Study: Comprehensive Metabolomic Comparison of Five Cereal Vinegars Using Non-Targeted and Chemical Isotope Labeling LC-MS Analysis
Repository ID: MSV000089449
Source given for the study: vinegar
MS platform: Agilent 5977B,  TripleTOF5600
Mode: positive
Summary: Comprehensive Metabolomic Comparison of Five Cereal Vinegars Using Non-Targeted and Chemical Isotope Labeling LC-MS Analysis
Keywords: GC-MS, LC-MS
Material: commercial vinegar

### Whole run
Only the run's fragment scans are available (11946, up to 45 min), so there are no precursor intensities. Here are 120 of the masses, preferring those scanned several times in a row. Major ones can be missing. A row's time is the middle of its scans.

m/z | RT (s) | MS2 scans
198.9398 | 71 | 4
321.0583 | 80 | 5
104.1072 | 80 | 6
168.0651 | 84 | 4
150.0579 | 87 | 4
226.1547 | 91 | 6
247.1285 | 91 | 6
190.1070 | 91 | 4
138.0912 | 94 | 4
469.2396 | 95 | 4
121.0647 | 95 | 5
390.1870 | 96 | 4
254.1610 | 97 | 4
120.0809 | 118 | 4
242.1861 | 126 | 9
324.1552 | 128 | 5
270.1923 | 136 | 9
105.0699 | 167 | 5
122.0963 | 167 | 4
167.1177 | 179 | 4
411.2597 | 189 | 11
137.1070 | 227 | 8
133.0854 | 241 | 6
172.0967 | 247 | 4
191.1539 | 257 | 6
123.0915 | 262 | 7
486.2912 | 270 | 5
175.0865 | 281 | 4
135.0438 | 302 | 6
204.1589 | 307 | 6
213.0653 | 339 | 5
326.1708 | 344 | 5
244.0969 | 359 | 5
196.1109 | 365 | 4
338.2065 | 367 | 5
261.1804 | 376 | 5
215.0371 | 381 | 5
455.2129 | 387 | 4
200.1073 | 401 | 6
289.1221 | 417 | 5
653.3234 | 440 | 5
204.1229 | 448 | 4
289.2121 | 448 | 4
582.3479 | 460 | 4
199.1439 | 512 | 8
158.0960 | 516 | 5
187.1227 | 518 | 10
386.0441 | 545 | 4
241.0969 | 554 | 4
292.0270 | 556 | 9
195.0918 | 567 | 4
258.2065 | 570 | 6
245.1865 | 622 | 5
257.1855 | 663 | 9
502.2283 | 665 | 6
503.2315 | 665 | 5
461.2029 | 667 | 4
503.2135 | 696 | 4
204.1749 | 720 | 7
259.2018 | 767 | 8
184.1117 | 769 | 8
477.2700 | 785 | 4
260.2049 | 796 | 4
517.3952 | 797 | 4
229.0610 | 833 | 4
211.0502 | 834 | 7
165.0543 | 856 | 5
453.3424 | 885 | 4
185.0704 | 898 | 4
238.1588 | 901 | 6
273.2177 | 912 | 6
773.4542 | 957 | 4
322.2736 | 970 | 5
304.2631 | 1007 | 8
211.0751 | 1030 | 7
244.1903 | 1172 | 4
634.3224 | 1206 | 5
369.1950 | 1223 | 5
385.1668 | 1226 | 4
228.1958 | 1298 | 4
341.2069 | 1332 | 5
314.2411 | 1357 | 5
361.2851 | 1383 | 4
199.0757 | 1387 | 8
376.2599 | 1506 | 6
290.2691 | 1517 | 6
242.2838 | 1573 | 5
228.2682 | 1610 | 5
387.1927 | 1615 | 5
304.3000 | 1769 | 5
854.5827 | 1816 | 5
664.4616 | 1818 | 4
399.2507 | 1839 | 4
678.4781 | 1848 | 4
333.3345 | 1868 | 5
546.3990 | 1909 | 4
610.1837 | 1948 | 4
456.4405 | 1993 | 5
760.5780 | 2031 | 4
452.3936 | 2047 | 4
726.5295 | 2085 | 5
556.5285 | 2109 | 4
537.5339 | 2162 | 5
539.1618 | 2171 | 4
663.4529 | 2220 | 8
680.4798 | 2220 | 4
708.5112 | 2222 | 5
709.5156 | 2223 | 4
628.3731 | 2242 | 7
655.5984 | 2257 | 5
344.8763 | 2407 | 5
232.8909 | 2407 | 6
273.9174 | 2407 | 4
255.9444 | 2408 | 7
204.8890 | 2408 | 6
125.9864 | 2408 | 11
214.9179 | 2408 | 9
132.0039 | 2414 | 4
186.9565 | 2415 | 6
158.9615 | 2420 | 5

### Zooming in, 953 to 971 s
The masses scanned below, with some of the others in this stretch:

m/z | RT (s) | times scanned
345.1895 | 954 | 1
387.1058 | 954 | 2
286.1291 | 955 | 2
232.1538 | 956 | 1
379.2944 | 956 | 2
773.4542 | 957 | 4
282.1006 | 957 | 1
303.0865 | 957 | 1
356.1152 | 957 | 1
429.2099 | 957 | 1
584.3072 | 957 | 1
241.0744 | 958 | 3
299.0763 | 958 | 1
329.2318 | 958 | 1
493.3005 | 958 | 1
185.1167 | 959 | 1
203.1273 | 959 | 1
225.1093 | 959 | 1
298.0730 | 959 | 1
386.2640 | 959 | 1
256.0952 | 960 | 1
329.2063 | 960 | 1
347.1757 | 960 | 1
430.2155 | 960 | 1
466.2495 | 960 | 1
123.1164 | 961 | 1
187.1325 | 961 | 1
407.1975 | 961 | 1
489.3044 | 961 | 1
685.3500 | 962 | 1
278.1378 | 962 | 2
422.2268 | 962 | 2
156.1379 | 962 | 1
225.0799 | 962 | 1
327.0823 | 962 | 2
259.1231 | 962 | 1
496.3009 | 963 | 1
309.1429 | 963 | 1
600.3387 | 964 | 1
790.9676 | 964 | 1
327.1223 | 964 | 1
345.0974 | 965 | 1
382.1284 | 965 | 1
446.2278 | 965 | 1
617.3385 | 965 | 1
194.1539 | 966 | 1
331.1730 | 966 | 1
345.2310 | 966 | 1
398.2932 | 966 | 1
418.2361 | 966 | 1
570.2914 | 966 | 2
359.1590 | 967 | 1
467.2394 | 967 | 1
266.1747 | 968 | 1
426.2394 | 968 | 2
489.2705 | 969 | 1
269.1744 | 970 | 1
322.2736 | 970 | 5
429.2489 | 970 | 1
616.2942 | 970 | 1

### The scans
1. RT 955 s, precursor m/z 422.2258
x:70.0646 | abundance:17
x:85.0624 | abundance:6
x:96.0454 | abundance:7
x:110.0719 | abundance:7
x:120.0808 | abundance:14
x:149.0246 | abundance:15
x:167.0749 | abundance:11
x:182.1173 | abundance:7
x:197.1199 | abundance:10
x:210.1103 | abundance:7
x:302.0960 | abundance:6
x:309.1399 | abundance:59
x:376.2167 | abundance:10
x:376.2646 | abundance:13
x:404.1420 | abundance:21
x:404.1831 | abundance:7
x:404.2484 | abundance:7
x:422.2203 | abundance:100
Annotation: Low-mass fragments fit 120.0808 C8H10N+, 96.0454 C5H6NO+, 70.0646 C4H8N+. Commonly read as 120.0808 (phenylalanine immonium), 70.0646 (proline immonium), though other structures fit. Formula: undetermined. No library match.

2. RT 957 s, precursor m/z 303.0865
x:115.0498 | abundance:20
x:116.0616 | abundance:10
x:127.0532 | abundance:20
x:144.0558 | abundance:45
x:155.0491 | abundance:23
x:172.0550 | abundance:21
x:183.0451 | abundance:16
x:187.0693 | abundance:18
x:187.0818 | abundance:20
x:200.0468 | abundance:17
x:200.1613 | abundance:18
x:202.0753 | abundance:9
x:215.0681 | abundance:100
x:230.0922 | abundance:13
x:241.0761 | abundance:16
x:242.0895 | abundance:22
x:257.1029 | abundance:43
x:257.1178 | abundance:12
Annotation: Low-mass fragments fit 115.0498 C4H7N2O2+. Formula: undetermined. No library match.

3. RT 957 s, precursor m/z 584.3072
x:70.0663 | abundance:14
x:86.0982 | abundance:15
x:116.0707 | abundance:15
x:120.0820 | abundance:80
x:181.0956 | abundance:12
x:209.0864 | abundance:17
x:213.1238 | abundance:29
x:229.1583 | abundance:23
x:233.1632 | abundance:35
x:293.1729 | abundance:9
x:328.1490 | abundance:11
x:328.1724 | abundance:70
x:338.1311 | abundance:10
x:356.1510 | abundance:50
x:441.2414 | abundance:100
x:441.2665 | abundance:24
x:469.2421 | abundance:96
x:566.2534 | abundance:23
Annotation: Low-mass fragments fit 120.0820 C8H10N+, 116.0707 C5H10NO2+, 70.0663 C4H8N+. Commonly read as 120.0820 (phenylalanine immonium), though other structures fit. Formula: undetermined. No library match.

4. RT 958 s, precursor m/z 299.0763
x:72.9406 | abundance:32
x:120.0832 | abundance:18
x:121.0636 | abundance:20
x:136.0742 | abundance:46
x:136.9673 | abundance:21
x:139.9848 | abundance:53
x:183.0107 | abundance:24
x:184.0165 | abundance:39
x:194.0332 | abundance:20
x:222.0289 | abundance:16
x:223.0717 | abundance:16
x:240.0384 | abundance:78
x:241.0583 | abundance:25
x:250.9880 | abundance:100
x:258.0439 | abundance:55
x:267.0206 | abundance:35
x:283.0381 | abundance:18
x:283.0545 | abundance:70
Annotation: Formula: undetermined. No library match.

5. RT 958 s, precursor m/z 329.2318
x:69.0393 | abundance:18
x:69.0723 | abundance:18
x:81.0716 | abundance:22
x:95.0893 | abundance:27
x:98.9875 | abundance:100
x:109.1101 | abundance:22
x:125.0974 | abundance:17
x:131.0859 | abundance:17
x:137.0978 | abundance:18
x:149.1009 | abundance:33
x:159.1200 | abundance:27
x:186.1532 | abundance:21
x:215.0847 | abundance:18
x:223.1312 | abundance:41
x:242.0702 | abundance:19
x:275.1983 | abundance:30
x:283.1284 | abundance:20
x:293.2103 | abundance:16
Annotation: Neutral losses: 2 H2O to 293.2103. Low-mass fragments fit 131.0859 C10H11+, 125.0974 C8H13O+. Formula: undetermined. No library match.

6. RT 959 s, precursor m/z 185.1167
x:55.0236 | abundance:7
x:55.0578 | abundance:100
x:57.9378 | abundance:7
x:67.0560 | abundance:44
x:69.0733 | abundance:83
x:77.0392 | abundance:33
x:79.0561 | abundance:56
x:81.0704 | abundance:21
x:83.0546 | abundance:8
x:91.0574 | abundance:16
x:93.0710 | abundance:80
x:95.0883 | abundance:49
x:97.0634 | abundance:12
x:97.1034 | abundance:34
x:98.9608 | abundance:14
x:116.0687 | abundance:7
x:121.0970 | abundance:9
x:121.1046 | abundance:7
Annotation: Tentative composition C10H17O3+. The call may need more than this one scan. Much of the strong signal is not assigned to this ion.

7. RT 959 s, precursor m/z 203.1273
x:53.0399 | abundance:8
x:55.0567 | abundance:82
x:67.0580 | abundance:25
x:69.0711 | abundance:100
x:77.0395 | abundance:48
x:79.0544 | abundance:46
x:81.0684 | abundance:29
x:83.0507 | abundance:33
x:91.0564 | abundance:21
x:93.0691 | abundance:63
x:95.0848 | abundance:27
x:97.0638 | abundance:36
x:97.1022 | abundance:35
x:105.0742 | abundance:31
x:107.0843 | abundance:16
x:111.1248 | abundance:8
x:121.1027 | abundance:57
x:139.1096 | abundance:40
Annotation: Low-mass fragments fit 97.1022 C7H13+, 69.0711 C5H9+. Formula: undetermined. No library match.

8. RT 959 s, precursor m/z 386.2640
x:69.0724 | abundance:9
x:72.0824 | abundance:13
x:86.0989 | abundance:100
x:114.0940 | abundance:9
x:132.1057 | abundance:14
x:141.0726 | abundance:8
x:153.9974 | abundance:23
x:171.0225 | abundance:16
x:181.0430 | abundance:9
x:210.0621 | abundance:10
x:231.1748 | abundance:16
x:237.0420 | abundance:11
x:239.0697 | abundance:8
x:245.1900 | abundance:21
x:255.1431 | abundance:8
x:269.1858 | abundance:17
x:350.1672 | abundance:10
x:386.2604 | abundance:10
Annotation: The ion is C19H36N3O5+.

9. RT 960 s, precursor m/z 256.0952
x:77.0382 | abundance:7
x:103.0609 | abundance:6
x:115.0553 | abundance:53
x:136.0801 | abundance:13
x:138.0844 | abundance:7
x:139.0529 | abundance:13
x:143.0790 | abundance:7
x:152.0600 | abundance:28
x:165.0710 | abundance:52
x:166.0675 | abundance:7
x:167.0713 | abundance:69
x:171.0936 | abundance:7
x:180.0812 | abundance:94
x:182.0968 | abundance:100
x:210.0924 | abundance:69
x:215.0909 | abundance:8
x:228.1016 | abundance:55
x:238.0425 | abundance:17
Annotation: Tentatively O=Cc1ccc2n1C(Cc1ccccc1)C(=O)OC2 (C15H13NO3, [M+H]+). Estimated probability 0.59.
Candidates for C15H13NO3 [M+H]+, with the chance of each:
O=Cc1ccc2n1C(Cc1ccccc1)C(=O)OC2: 0.59
O=C(O)Cc1cc2c([nH]1)C(=O)c1ccccc1CC2: 0.04
something else: 0.37
Assigned peaks:
228.1016 C14H14NO2+
210.0924 C14H12NO+
182.0968 C13H12N+
180.0812 C13H10N+
167.0713 C9H11O3+
165.0710 C13H9+
115.0553 C9H7+
77.0382 C6H5+

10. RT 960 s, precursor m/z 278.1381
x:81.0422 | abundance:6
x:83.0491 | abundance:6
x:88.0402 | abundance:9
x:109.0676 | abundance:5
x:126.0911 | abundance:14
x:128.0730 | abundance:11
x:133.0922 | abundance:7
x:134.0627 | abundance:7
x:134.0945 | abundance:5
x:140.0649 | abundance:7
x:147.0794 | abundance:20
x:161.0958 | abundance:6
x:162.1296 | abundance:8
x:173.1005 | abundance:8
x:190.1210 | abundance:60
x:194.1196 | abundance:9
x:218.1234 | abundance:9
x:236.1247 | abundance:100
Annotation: Likely formula C15H19NO4 ([M+H]+, ion C15H20NO4+).

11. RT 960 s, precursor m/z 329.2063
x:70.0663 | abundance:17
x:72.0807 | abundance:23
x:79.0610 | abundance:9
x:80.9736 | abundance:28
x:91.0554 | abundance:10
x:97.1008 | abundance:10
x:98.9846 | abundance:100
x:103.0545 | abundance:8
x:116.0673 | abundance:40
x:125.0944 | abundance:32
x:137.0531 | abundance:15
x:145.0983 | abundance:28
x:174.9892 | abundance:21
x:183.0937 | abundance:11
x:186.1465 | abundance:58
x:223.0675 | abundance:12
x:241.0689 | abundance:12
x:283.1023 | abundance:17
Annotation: Tentative composition C16H29N2O5+. A better scan would help confirm this.

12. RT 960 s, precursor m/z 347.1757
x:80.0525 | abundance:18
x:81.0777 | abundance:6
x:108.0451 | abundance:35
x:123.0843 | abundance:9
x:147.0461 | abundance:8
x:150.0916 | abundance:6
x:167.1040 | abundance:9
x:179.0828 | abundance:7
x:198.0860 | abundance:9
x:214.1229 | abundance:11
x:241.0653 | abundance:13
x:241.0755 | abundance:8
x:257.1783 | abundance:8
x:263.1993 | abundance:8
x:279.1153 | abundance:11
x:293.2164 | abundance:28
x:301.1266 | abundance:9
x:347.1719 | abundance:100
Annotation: Neutral losses: C5H8 to 279.1153. Formula: undetermined. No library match.

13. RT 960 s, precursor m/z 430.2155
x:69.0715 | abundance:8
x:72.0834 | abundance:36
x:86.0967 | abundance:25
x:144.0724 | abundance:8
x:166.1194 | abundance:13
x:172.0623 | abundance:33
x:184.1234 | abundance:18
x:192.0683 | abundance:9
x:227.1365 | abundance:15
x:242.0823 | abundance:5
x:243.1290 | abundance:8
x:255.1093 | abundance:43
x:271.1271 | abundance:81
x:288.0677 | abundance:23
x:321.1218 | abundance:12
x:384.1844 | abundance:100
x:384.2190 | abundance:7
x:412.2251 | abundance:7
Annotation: Neutral losses: C8H13NO5 to 227.1365. Low-mass fragments fit 86.0967 C5H12N+. Commonly read as 86.0967 (leucine or isoleucine immonium), though other structures fit. Formula: undetermined. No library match.

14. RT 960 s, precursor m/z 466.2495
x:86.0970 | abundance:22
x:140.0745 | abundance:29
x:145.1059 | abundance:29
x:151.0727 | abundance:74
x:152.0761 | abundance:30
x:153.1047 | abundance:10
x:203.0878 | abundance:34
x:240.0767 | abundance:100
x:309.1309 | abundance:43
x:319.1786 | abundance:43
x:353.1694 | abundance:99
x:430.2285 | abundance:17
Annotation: Neutral losses: 2 H2O to 430.2285. Low-mass fragments fit 86.0970 C5H12N+. Commonly read as 86.0970 (leucine or isoleucine immonium), though other structures fit. Formula: undetermined. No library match.

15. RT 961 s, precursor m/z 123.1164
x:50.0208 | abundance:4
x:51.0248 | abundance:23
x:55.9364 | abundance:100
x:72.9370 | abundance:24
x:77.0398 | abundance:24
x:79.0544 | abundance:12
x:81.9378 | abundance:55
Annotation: Tentative composition C9H15+. May be an in-source fragment. Much of the strong signal is not assigned to this ion.

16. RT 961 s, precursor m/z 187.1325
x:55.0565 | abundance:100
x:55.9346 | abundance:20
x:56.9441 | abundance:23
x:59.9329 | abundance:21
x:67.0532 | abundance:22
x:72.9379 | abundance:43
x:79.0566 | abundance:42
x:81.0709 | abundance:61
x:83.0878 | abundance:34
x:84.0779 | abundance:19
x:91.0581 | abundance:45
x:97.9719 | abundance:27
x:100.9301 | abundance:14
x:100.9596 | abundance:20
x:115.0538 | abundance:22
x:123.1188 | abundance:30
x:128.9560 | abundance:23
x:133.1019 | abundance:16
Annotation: Likely formula C10H18O3 ([M+H]+, ion C10H19O3+). Much of the strong signal is not assigned to this ion.

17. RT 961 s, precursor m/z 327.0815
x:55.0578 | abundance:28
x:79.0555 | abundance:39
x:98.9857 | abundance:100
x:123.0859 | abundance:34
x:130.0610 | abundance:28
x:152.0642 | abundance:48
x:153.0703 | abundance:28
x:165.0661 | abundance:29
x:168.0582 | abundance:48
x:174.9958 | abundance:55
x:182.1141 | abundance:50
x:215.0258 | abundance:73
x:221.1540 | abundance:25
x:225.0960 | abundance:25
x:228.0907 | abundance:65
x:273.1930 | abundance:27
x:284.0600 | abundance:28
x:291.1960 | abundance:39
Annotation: Low-mass fragments fit 79.0555 C6H7+. Formula: undetermined. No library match.

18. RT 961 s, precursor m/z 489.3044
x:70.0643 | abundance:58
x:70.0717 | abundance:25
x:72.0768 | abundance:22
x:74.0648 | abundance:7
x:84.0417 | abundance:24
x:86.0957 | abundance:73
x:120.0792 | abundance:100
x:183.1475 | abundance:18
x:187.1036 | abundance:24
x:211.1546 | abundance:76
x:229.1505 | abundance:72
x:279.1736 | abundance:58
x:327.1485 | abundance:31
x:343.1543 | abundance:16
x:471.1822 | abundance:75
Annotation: Likely formula C26H40N4O5 ([M+H]+, ion C26H41N4O5+). Estimated probability 0.86. Class: Polypeptides. A better scan would help confirm this.
Assigned peaks:
343.1543 C20H23O5+
327.1485 C19H21NO4+•
211.1546 C10H19N4O+
86.0957 C5H12N+
70.0643 C4H8N+

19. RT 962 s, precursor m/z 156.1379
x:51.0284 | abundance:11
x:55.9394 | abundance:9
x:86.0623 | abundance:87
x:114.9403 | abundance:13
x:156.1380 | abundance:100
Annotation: The ion is C9H18NO+.

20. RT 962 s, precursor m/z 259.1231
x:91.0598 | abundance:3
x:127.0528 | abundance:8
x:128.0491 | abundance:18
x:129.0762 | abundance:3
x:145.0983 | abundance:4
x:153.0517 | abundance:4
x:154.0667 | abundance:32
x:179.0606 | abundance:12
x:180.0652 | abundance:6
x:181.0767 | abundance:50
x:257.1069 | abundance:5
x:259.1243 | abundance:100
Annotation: Likely formula C18H14N2 ([M+H]+, ion C18H15N2+). A better scan would help confirm this. Estimated probability 0.89.
Candidates for C18H14N2 [M+H]+, with the chance of each:
1-benzyl-9H-pyrido[3,4-b]indole, c1ccc(Cc2nccc3c2[nH]c2ccccc23)cc1: 0.12
Marinoquinoline C, c1ccc(Cc2nc3ccccc3c3cc[nH]c23)cc1: 0.04
something else: 0.84
Assigned peaks:
259.1243 C18H15N2+ (precursor)
181.0767 C12H9N2+
179.0606 C12H7N2+
128.0491 C9H6N+

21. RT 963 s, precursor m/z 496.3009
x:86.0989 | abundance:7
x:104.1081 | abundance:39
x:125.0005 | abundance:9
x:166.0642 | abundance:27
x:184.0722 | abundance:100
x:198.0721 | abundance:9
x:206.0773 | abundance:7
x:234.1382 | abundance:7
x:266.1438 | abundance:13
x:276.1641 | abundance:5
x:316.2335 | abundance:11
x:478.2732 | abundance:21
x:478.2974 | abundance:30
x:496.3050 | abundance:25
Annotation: Probably PC 15:0, C23H46NO8P, as [M+H]+. Estimated probability 0.88.
Assigned peaks:
496.3050 C23H47NO8P+ (precursor)
478.2974 C23H45NO7P+
166.0642 C5H13NO3P+
125.0005 C2H6O4P+
104.1081 C5H14NO+

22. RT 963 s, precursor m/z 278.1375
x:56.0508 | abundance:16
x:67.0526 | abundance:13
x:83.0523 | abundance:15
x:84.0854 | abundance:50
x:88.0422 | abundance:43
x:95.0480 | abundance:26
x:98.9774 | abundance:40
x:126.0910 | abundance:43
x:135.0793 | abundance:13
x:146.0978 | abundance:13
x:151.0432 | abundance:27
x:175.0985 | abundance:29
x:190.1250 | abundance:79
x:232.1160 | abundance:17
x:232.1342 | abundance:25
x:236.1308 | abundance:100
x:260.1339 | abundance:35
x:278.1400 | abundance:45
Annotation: Tentative composition C15H20NO4+. A better scan would help confirm this. Much of the strong signal is not assigned to this ion.

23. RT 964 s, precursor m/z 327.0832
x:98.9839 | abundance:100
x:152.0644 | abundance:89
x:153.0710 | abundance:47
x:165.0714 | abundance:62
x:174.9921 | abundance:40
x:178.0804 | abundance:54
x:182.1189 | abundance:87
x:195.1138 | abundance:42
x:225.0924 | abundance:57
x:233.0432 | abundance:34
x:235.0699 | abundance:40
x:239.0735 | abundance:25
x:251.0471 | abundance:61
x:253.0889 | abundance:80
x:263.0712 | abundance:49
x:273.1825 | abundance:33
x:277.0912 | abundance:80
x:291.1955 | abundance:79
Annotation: Tentative composition C16H16NaO6+.

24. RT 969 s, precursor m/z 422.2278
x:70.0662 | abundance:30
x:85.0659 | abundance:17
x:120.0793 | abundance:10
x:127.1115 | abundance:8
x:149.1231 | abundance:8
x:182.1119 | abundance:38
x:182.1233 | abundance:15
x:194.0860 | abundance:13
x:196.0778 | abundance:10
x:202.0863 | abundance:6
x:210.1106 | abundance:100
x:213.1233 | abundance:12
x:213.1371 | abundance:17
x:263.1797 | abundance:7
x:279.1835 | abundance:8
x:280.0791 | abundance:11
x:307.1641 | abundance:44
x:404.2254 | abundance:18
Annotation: Low-mass fragments fit 85.0659 C5H9O+, 70.0662 C4H8N+. Commonly read as 70.0662 (proline immonium), though other structures fit. Formula: undetermined. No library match.

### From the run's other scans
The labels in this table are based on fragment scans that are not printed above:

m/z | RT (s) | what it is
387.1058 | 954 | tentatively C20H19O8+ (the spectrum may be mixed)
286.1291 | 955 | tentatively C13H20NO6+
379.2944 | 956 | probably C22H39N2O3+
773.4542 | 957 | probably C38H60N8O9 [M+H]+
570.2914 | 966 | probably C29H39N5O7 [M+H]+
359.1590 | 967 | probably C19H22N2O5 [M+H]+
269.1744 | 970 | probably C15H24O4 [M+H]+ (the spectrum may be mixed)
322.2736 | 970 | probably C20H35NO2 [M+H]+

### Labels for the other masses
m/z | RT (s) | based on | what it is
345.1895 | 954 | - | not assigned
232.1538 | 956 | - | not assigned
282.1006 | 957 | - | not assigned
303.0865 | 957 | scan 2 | not assigned
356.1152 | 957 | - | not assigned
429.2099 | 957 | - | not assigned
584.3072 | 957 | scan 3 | not assigned
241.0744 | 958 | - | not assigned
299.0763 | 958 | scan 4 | not assigned
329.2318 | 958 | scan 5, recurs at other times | not assigned (perhaps background, or a peak's tail)
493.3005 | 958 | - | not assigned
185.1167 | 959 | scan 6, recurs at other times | tentatively C10H17O3+ (the spectrum may be mixed) (perhaps background, or a peak's tail)
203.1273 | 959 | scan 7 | not assigned
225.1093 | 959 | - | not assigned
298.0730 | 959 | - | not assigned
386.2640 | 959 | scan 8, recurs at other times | probably C19H36N3O5+ (perhaps background, or a peak's tail)
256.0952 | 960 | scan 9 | tentatively O=Cc1ccc2n1C(Cc1ccccc1)C(=O)OC2, C15H13NO3 [M+H]+
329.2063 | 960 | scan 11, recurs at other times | tentatively C16H29N2O5+ (perhaps background, or a peak's tail)
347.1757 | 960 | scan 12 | not assigned
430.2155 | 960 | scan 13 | not assigned
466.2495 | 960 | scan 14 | not assigned
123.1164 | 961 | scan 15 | tentatively C9H15+ (the spectrum may be mixed)
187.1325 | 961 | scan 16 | probably C10H18O3 [M+H]+ (the spectrum may be mixed)
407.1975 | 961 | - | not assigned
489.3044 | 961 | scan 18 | probably C26H40N4O5 [M+H]+
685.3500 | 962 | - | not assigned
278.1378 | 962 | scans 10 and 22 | probably C15H19NO4 [M+H]+
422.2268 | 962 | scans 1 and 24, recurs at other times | not assigned (perhaps background, or a peak's tail)
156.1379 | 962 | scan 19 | probably C9H18NO+
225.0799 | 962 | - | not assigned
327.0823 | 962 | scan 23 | tentatively C16H16NaO6+
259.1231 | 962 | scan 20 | probably C18H14N2 [M+H]+
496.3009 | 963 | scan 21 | likely PC 15:0, C23H46NO8P [M+H]+
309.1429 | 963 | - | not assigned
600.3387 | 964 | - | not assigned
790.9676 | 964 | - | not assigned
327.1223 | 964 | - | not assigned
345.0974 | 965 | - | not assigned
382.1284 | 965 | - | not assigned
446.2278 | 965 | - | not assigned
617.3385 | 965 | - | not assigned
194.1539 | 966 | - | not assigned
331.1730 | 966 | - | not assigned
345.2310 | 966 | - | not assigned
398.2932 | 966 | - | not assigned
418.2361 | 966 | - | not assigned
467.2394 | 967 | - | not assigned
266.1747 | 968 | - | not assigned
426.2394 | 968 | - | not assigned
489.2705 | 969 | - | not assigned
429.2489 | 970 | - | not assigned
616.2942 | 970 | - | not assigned